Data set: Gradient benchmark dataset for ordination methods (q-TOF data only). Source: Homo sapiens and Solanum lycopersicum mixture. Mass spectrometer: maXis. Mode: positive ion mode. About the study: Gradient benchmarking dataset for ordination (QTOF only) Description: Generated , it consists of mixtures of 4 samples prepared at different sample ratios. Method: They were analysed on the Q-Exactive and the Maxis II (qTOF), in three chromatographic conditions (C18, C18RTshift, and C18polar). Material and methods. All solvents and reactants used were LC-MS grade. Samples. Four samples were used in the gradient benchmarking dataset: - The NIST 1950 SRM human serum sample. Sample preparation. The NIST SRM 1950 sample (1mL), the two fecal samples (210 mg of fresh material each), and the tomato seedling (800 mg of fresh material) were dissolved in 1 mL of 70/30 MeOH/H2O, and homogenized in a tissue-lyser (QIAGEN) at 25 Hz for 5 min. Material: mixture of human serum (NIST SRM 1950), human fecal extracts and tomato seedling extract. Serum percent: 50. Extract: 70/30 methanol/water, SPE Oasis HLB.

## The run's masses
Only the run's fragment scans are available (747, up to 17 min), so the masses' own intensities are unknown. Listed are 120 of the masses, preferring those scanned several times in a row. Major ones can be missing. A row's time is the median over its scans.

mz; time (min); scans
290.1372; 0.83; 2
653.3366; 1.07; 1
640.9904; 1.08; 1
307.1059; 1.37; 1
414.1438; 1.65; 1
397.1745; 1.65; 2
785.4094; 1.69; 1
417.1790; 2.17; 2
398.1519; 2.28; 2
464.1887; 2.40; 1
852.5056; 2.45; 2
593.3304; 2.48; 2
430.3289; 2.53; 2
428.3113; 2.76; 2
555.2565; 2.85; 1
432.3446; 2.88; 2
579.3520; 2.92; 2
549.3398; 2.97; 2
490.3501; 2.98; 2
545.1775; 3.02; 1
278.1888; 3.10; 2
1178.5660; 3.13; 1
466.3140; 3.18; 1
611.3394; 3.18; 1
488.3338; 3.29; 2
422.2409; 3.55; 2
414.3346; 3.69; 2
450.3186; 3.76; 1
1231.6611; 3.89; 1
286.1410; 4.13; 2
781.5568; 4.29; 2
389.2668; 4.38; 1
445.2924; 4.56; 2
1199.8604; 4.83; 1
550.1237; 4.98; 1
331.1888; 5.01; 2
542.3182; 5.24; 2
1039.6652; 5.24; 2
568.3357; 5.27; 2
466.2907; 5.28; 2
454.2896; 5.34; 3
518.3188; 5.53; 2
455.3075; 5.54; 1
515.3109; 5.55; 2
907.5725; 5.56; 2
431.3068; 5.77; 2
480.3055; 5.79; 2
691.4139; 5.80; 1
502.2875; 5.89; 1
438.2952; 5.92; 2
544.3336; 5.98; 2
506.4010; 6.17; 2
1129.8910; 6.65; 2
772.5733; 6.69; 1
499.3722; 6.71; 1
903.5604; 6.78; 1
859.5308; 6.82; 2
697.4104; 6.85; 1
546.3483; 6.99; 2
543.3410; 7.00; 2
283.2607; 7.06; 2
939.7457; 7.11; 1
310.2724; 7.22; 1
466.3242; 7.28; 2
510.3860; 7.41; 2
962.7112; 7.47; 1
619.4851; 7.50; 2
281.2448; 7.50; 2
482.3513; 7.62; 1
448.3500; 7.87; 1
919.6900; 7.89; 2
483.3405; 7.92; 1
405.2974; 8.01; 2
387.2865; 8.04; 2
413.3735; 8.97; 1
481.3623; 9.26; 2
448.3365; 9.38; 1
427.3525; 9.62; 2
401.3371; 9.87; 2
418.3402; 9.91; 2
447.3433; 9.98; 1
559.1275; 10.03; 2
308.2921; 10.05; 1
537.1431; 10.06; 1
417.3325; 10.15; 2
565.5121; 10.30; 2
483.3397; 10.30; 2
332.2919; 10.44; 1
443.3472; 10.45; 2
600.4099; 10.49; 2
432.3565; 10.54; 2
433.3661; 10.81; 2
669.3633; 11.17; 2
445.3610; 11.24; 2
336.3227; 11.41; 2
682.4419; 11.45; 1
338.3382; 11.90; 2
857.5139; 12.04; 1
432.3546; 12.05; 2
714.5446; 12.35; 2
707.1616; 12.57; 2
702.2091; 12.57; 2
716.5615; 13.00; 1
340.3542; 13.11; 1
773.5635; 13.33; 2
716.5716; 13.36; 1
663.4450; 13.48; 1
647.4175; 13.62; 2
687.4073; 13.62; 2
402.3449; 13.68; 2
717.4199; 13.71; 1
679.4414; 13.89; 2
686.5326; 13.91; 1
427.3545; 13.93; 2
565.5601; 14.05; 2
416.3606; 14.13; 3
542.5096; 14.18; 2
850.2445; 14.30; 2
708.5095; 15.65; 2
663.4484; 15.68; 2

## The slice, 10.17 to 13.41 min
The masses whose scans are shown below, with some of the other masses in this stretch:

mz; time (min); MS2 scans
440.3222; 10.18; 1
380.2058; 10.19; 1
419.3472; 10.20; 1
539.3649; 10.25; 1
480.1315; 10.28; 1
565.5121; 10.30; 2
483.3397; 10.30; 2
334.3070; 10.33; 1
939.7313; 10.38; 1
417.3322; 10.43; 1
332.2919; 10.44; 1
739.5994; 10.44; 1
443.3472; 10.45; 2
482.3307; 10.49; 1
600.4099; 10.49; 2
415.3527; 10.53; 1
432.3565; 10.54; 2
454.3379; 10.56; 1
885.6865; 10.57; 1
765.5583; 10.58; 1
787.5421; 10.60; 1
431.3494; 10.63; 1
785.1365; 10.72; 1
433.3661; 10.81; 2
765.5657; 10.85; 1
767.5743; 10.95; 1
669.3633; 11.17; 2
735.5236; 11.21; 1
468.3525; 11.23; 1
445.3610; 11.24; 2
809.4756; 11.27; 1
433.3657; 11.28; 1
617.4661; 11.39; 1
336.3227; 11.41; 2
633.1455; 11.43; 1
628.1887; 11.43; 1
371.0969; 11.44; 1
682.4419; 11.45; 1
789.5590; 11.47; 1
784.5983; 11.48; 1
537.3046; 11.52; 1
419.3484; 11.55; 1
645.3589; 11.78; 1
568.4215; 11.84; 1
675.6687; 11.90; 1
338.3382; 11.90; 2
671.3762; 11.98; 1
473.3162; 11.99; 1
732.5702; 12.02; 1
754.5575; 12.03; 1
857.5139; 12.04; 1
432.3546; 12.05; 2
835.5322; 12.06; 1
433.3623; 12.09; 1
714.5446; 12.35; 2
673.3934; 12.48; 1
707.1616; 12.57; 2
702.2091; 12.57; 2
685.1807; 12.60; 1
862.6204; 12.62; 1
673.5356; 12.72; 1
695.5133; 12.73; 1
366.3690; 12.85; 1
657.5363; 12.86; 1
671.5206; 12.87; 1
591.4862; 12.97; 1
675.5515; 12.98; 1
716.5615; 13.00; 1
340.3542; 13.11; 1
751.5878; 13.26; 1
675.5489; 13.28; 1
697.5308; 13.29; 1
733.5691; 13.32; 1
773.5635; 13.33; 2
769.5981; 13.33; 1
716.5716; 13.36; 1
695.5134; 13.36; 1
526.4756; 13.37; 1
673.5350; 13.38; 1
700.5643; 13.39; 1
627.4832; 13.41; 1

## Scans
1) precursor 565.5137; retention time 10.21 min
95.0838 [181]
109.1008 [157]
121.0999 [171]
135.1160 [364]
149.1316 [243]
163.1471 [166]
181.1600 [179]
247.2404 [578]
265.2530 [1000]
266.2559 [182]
The ion is C36H69O4+. Class: Fatty Acyls.
Peak formulas, by exact mass: m/z 109.1008 C8H13+ | m/z 121.0999 C9H13+ | m/z 135.1160 C10H15+ | m/z 149.1316 C11H17+ | m/z 163.1471 C12H19+ | m/z 247.2404 C18H31+

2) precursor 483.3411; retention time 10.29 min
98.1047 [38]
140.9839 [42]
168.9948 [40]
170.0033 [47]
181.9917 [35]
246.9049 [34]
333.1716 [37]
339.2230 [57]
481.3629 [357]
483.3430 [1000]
Tentative composition C29H48NaO4+. Another ion of the same compound would help confirm this.

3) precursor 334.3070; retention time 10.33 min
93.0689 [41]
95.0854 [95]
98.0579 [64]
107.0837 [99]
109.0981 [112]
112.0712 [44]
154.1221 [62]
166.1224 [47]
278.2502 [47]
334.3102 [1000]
Small ions: 95.0854 C7H11+, 93.0689 C7H9+.

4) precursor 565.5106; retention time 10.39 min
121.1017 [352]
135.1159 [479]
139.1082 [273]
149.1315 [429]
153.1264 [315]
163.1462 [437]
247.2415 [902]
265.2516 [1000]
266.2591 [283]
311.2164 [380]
Small ions: 149.1315 C11H17+, 135.1159 C10H15+.

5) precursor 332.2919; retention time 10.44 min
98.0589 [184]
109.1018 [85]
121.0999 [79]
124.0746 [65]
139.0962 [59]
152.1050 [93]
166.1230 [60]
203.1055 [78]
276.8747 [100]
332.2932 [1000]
Tentative composition C22H38NO+.

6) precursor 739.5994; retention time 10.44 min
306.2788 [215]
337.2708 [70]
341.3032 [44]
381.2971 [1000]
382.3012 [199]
Tentative composition C42H84NaO8+.
Peak formulas, by exact mass: m/z 341.3032 C21H41O3+

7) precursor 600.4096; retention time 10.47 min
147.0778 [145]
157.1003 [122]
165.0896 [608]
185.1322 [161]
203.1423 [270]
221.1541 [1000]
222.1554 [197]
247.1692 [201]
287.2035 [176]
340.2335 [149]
Small ions: 157.1003 C12H13+.

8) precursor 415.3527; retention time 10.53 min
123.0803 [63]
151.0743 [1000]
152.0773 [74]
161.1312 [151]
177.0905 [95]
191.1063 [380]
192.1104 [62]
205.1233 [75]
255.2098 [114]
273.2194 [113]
Tentative composition C28H47O2+. Class: Prenol lipids.
Structure candidates for C28H46O2 [M+H]+, most likely first: CC(C)=CCCC(C)CCCC(C)CCCC1(C)CCc2cc(O)c(C)c(C)c2O1: 14% | CC(C)=CCCC(C)CCCC(C)CCCC1(C)CCc2c(C)c(O)cc(C)c2O1: 13% | something else: 73%
Peak formulas, by exact mass: m/z 123.0803 C8H11O+ | m/z 151.0743 C9H11O2+ | m/z 161.1312 C12H17+ | m/z 177.0905 C11H13O2+ | m/z 191.1063 C12H15O2+ | m/z 255.2098 C19H27+ | m/z 273.2194 C19H29O+

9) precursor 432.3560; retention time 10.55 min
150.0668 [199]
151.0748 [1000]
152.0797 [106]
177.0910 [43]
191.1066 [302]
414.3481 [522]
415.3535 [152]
Ranked ion formulas (unconfirmed): C26H46N3O2+, score 0.89; C24H51NO3P+, score 0.10. The first would be C26H45N3O2 as [M+H]+. Assuming C26H46N3O2+: assigned ions: 414.3481 C26H44N3O+, 191.1066 C12H15O2+, 177.0910 C11H13O2+, 151.0748 C9H11O2+. Neutral losses: H2O to 414.3481.

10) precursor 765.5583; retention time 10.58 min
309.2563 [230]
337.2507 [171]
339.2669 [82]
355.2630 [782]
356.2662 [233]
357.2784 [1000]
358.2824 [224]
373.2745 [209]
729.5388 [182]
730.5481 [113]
Tentative composition C48H77O7+. Class: Steroids and steroid derivatives. This scan alone may not settle the call.
Structure candidates for C48H76O7 [M+H]+, most likely first: CC(CCC(=O)OC1CCC2(C)C(CCC3C2CC(O)C2(C)C(C(C)CCC(=O)O)CCC32)C1)C1CCC2C3CCC4CC(O)CCC4(C)C3CC(=O)C12C: 11% | CC(CCC(=O)OC1CCC2(C)C(C1)CC(O)C1C2CCC2(C)C(C(C)CCC(=O)O)CCC12)C1CCC2C3C(=O)CC4CC(O)CCC4(C)C3CCC12C: 6% | something else: 83%
Peak formulas, by exact mass: m/z 309.2563 C23H33+ | m/z 337.2507 C24H33O+ | m/z 339.2669 C24H35O+ | m/z 355.2630 C24H35O2+ | m/z 357.2784 C24H37O2+ | m/z 729.5388 C48H73O5+ (2 H2O lost) | m/z 730.5481 C48H74O5+•

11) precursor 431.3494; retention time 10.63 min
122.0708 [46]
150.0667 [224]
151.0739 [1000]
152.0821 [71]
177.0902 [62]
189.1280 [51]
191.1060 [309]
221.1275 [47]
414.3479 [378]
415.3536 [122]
Ranked ion formulas (unconfirmed): C28H47O3+, score 0.82. Assuming C28H47O3+: peaks explained: 191.1060 C12H15O2+, 177.0902 C11H13O2+, 151.0739 C9H11O2+.

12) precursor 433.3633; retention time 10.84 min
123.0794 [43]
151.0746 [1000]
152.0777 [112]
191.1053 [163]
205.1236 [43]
Likely formula C28H48O3 ([M+H]+, ion C28H49O3+). Class: Prenol lipids.
Peak formulas, by exact mass: m/z 123.0794 C8H11O+ | m/z 151.0746 C9H11O2+ | m/z 191.1053 C12H15O2+

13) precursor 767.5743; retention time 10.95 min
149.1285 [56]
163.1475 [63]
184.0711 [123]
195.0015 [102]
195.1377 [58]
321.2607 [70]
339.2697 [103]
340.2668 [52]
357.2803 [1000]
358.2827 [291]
The ion is C48H79O7+. This scan alone may not settle the call.

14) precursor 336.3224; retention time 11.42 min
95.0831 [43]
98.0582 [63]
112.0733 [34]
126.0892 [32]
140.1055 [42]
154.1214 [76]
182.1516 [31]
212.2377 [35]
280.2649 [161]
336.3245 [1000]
The ion is C22H42NO+. This scan alone may not settle the call.

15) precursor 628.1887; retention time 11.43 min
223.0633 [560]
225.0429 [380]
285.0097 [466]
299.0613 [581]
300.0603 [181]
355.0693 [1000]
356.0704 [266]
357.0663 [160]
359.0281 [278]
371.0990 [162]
Likely siloxane background ion.

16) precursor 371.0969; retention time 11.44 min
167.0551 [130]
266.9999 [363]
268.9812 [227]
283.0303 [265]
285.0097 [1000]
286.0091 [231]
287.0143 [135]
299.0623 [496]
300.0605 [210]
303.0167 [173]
Likely siloxane background ion.

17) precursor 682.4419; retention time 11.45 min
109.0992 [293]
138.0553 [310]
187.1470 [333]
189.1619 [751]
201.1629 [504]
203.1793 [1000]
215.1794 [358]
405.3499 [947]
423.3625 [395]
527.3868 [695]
Tentatively 7-Epizucchini factor A, CC1(COC(=O)c2ccccc2)CCC2(C)CCC3(C)C4=C(CCC3(C)C2C1)C1(C)CCC(OC(=O)c2ccc(N)cc2)C(C)(C)C1CC4O or a related isomer (C44H59NO5, [M+H]+).
Structure candidates for C44H59NO5 [M+H]+, most likely first: 7-Epizucchini factor A, CC1(COC(=O)c2ccccc2)CCC2(C)CCC3(C)C4=C(CCC3(C)C2C1)C1(C)CCC(OC(=O)c2ccc(N)cc2)C(C)(C)C1CC4O: 27% | something else: 73%
Peak formulas, by exact mass: m/z 138.0553 C7H8NO2+ | m/z 187.1470 C14H19+ | m/z 201.1629 C15H21+ | m/z 203.1793 C15H23+ | m/z 215.1794 C16H23+ | m/z 405.3499 C30H45+ | m/z 423.3625 C30H47O+ | m/z 527.3868 C37H51O2+

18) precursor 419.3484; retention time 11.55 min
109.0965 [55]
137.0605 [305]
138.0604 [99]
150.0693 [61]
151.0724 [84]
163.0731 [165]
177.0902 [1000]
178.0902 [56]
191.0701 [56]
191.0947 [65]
Likely formula C27H46O3 ([M+H]+, ion C27H47O3+). Class: Prenol lipids. This scan alone may not settle the call.
Structure candidates for C27H46O3 [M+H]+, most likely first: Cc1cc(O)cc2c1OC(C)(CCCC(C)CCCC(C)CCCC(C)CO)CC2: 10% | something else: 90%
Peak formulas, by exact mass: m/z 177.0902 C11H13O2+

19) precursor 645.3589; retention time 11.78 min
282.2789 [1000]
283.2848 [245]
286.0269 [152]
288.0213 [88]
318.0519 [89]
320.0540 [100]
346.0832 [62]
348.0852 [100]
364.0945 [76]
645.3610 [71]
Likely formula C36H53ClN2O6 ([M+H]+, ion C36H54ClN2O6+).
Structure candidates for C36H53ClN2O6 [M+H]+, most likely first: CCCCCCCCCCCCCCCC(=O)NCCOCc1nc(C)c(C(=O)OC)c(-c2ccccc2Cl)c1C(=O)OCC (in silico): 23% | something else: 77%
Peak formulas, by exact mass: m/z 282.2789 C18H36NO+ | m/z 318.0519 C16H13ClNO4+ | m/z 364.0945 C18H19ClNO5+ | m/z 645.3610 precursor

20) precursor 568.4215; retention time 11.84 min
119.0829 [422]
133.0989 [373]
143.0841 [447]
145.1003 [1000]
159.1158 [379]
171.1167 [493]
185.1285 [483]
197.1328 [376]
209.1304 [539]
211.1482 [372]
Small ions: 171.1167 C13H15+, 159.1158 C12H15+, 145.1003 C11H13+.

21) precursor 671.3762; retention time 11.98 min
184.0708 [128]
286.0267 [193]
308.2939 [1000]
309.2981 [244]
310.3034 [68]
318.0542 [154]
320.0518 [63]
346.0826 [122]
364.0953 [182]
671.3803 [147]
Tentative composition C38H56ClN2O6+.
Structure candidates for C38H55ClN2O6 [M+H]+, most likely first: CCCCCCCCC=CCCCCCCCC(=O)NCCOCc1nc(C)c(C(=O)OC)c(-c2ccccc2Cl)c1C(=O)OCC (in silico): 21% | something else: 79%
Peak formulas, by exact mass: m/z 308.2939 C20H38NO+ | m/z 346.0826 C18H17ClNO4+ | m/z 671.3803 precursor

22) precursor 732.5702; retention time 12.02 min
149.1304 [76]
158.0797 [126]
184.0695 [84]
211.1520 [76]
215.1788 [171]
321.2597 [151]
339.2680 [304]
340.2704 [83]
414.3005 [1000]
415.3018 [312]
Likely formula C44H77NO7 ([M+H]+, ion C44H78NO7+).
Structure candidates for C44H77NO7 [M+H]+, most likely first: CCCCCCC(O)CCCCCCCCCCC(=O)OC1CCC2(C)C(CCC3C2CC(O)C2(C)C(C(C)CCC(=O)NCC(=O)O)CCC32)C1 (in silico): 16% | something else: 84%
Peak formulas, by exact mass: m/z 158.0797 C7H12NO3+ | m/z 215.1788 C16H23+ | m/z 339.2680 C24H35O+ | m/z 414.3005 C26H40NO3+

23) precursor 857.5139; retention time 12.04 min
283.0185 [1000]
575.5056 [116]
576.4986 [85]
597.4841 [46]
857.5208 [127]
Likely formula C43H79O13P ([M+Na]+, ion C43H79NaO13P+). Class: Glycerophospholipids.
Peak formulas, by exact mass: m/z 283.0185 C6H13NaO9P+ | m/z 857.5208 precursor

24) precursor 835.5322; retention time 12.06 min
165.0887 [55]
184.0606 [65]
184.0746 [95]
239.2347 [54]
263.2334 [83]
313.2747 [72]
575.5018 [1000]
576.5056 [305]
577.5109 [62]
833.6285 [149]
Appears at about the same time as scan 23, and together they fit one molecule, C43H79O13P, as [M+Na]+ there and [M+H]+ here. Probably PI 34:2, C43H79O13P, as [M+H]+. Another ion of the same compound would help confirm this.
Peak formulas, by exact mass: m/z 575.5018 C37H67O4+

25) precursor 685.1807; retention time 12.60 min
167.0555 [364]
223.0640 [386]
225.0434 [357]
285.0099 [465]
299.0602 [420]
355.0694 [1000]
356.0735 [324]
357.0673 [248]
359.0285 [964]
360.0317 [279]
Likely siloxane background ion.

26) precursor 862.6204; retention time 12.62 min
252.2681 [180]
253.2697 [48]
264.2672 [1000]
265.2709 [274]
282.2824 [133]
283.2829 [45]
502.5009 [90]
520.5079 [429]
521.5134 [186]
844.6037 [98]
Tentative composition C46H88NO13+. The call may need more than this one scan.
Peak formulas, by exact mass: m/z 252.2681 C17H34N+ | m/z 264.2672 C18H34N+ | m/z 520.5079 C34H66NO2+

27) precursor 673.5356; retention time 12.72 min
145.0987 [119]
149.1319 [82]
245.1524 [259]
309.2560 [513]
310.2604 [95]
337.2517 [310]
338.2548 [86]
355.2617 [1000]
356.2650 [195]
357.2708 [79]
Likely formula C42H72O6 ([M+H]+, ion C42H73O6+). Class: Steroids and steroid derivatives.
Structure candidates for C42H72O6 [M+H]+, most likely first: CCCCCCC(O)CCCCCCCCCCC(=O)OC1CCC2(C)C(CCC3C2CC(=O)C2(C)C(C(C)CCC(=O)O)CCC32)C1 (in silico): 9% | CCCCCCCCC=CCCCCCCCC(=O)OC1CCC2(C)C(C1)CC(O)C1C2CC(O)C2(C)C(C(C)CCC(=O)O)CCC12: 7% | something else: 84%
Peak formulas, by exact mass: m/z 149.1319 C11H17+ | m/z 245.1524 C16H21O2+ | m/z 309.2560 C23H33+ | m/z 337.2517 C24H33O+ | m/z 355.2617 C24H35O2+

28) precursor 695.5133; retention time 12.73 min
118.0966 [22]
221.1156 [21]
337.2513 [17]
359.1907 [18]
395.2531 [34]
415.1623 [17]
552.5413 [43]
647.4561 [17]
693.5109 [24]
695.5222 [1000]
The ion is C42H72NaO6+. Another ion of the same compound would help confirm this.

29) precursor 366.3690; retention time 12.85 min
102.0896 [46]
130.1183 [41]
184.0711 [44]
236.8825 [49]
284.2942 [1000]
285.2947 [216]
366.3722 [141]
The ion is C24H48NO+. This scan alone may not settle the call.
Structure candidates for C24H47NO [M+H]+, most likely first: N-cyclohexyloctadecanamide, CCCCCCCCCCCCCCCCCC(=O)NC1CCCCC1: 20% | N-(3-ethylcyclobutyl)octadecanamide, CCCCCCCCCCCCCCCCCC(=O)NC1CC(CC)C1: 3% | N-cyclohexyl-7-ethyl-2-pentylundecanamide, CCCCCC(CCCCC(CC)CCCC)C(=O)NC1CCCCC1: 3% | something else: 74%
Peak formulas, by exact mass: m/z 284.2942 C18H38NO+ (C6H10 lost) | m/z 366.3722 precursor

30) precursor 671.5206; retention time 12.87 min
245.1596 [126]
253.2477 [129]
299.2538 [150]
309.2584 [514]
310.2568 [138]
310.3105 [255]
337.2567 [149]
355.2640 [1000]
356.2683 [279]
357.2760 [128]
Likely formula C42H70O6 ([M+H]+, ion C42H71O6+).

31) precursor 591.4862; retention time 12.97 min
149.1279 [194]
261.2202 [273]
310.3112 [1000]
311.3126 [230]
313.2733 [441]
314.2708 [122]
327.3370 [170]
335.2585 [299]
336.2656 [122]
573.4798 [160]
Small ions: 149.1279 C6H17N2O2+.

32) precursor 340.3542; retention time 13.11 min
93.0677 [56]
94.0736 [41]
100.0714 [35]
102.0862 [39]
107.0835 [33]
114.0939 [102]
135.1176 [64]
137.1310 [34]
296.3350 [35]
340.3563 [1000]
No annotation.

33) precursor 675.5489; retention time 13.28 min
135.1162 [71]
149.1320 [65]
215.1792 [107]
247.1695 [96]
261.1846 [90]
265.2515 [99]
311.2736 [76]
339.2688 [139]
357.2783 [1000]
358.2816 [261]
The ion is C42H75O6+. Class: Steroids and steroid derivatives.
Peak formulas, by exact mass: m/z 135.1162 C10H15+ | m/z 149.1320 C11H17+ | m/z 215.1792 C16H23+ | m/z 261.1846 C17H25O2+ | m/z 265.2515 C18H33O+ | m/z 311.2736 C23H35+ | m/z 357.2783 C24H37O2+

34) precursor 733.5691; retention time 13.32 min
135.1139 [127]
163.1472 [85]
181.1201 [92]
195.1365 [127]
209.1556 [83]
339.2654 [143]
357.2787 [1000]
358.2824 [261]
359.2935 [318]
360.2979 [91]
Tentative composition C48H77O5+.
Structure candidates, most likely first: CCC=CCC=CCC=CCC=CCC=CCCCCCCCC(=O)OC1CCC2(C)C(CCC3C2CC(O)C2(C)C(C(C)CCC(=O)O)CCC32)C1 as [M+H]+: 9% | CC(CCC(=O)O)C1CCC2C3CCC4CC(OC(=O)CCC(C)C5CCC6C7CCC8CC(O)CCC8(C)C7CC(O)C56C)CCC4(C)C3CCC12C as [M+H-H2O]+: 8% | CC(CCC(=O)OC1CCC2(C)C(C1)CC(O)C1C2CCC2(C)C(C(C)CCC(=O)O)CCC12)C1CCC2C3C(O)CC4CCCCC4(C)C3CCC12C as [M+H-H2O]+: 5% | CC(CCC(=O)OC1CCC2(C)C(CCC3C2CC(O)C2(C)C(C(C)CCC(=O)O)CCC32)C1)C1CCC2C3CCC4CC(O)CCC4(C)C3CCC12C as [M+H-H2O]+: 5% | CC(CCC(=O)OC1CCC2(C)C(C1)CC(O)C1C2CCC2(C)C(C(C)CCC(=O)O)CCC12)C1CCC2C3CCC4CC(O)CCC4(C)C3CCC12C as [M+H-H2O]+ (in silico): 4% | something else: 69%
Peak formulas, by exact mass: m/z 163.1472 C12H19+ | m/z 195.1365 C12H19O2+ | m/z 339.2654 C24H35O+ | m/z 357.2787 C24H37O2+ | m/z 359.2935 C24H39O2+

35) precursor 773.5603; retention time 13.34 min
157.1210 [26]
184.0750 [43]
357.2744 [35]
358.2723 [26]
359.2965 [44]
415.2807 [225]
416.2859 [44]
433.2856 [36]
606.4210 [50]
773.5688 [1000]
Tentative composition C48H78NaO6+. Another ion of the same compound would help confirm this.
Peak formulas, by exact mass: m/z 157.1210 C9H17O2+ | m/z 357.2744 C22H38NaO2+ | m/z 606.4210 C37H59NaO5+• | m/z 773.5688 precursor

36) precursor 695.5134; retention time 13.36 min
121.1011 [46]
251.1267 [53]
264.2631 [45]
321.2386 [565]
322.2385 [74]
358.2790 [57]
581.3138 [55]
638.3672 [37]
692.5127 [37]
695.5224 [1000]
Tentatively CCCCCCCCC=CCCCCCCCC(=O)OC1CCC2(C)C(C1)CC(O)C1C2CC(O)C2(C)C(C(C)CCC(=O)O)CCC12 or a related isomer (C42H72O6, [M+Na]+). Another ion of the same compound would help confirm this.
Peak formulas, by exact mass: m/z 121.1011 C9H13+ | m/z 251.1267 C14H19O4+ | m/z 321.2386 C18H34NaO3+ | m/z 695.5224 precursor

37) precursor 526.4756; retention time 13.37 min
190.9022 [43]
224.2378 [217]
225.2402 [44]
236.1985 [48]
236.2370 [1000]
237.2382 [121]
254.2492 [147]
Tentative composition C32H64NO4+.
Peak formulas, by exact mass: m/z 236.2370 C16H30N+

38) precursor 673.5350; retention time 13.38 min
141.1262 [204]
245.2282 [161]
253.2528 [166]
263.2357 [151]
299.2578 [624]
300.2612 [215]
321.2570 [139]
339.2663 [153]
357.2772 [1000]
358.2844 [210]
Tentatively CCCCCCCCC=CCCCCCCCC(=O)OC1CCC2(C)C(C1)CC(O)C1C2CC(O)C2(C)C(C(C)CCC(=O)O)CCC12 or a related isomer (C42H72O6, [M+H]+).
Peak formulas, by exact mass: m/z 141.1262 C9H17O+ | m/z 253.2528 C17H33O+ | m/z 263.2357 C18H31O+ | m/z 299.2578 C18H35O3+ | m/z 321.2570 C24H33+ | m/z 339.2663 C24H35O+ | m/z 357.2772 C24H37O2+ | m/z 358.2844 C24H38O2+•

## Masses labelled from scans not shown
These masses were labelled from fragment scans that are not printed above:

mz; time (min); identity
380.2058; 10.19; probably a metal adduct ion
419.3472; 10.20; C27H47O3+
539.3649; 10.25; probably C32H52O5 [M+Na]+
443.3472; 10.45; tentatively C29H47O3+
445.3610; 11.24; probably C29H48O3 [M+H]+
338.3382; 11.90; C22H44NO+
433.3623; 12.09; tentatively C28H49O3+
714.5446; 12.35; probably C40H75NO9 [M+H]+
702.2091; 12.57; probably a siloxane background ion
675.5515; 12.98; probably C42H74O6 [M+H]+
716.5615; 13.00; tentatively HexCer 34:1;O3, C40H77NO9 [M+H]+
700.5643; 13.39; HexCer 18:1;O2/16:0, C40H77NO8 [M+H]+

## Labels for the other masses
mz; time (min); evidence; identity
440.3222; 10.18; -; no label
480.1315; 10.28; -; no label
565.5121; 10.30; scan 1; C36H69O4+
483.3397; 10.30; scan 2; tentatively C29H48NaO4+
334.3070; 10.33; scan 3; no label
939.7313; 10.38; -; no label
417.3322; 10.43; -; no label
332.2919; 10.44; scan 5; tentatively C22H38NO+
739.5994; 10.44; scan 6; tentatively C42H84NaO8+
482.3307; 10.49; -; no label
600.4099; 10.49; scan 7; no label
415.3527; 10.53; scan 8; tentatively C28H47O2+
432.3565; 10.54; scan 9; no label
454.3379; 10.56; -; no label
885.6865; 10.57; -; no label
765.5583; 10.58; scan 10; tentatively C48H77O7+
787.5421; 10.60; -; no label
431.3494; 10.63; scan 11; no label
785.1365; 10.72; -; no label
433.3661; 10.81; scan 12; probably C28H48O3 [M+H]+
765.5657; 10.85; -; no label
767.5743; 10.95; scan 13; probably C48H79O7+
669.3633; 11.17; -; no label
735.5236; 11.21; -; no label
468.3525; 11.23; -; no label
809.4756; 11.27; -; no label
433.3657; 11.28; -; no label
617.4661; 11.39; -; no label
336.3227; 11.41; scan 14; probably C22H42NO+
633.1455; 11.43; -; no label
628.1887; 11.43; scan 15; probably a siloxane background ion
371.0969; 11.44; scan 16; probably a siloxane background ion
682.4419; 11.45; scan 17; tentatively 7-Epizucchini factor A or an isomer, C44H59NO5 [M+H]+
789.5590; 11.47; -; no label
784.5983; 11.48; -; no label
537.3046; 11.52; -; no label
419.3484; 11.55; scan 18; probably C27H46O3 [M+H]+
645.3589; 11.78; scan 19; probably C36H53ClN2O6 [M+H]+
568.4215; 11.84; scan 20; no label
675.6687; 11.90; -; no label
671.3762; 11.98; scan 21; tentatively C38H56ClN2O6+
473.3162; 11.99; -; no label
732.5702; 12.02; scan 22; probably C44H77NO7 [M+H]+
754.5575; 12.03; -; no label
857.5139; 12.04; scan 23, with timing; probably [M+Na]+ of the molecule that gives 835.5322 (likely PI 34:2)
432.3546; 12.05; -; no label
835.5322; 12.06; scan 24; likely PI 34:2, C43H79O13P [M+H]+
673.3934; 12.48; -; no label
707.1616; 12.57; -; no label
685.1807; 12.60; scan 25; probably a siloxane background ion
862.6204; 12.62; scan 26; tentatively C46H88NO13+
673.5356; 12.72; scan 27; probably C42H72O6 [M+H]+
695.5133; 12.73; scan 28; probably C42H72NaO6+
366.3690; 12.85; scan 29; probably C24H48NO+
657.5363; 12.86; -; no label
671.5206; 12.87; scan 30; probably C42H70O6 [M+H]+
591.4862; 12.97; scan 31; no label
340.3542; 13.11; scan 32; no label
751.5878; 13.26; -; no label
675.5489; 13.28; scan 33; C42H75O6+
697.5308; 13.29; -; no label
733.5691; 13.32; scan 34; tentatively C48H77O5+
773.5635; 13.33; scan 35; tentatively C48H78NaO6+
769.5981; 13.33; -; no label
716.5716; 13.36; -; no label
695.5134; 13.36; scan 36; tentatively CCCCCCCCC=CCCCCCCCC(=O)OC1CCC2(C)C(C1)CC(O)C1C2CC(O)C2(C)C(C(C)CCC(=O)O)CCC12 or an isomer, C42H72O6 [M+Na]+
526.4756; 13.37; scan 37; tentatively C32H64NO4+
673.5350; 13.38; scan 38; tentatively CCCCCCCCC=CCCCCCCCC(=O)OC1CCC2(C)C(C1)CC(O)C1C2CC(O)C2(C)C(C(C)CCC(=O)O)CCC12 or an isomer, C42H72O6 [M+H]+
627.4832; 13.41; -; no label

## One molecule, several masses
- At 12.06 min, 2 masses probably come from one molecule, likely PI 34:2 (C43H79O13P): 835.5322 [M+H]+ and 857.5139 [M+Na]+.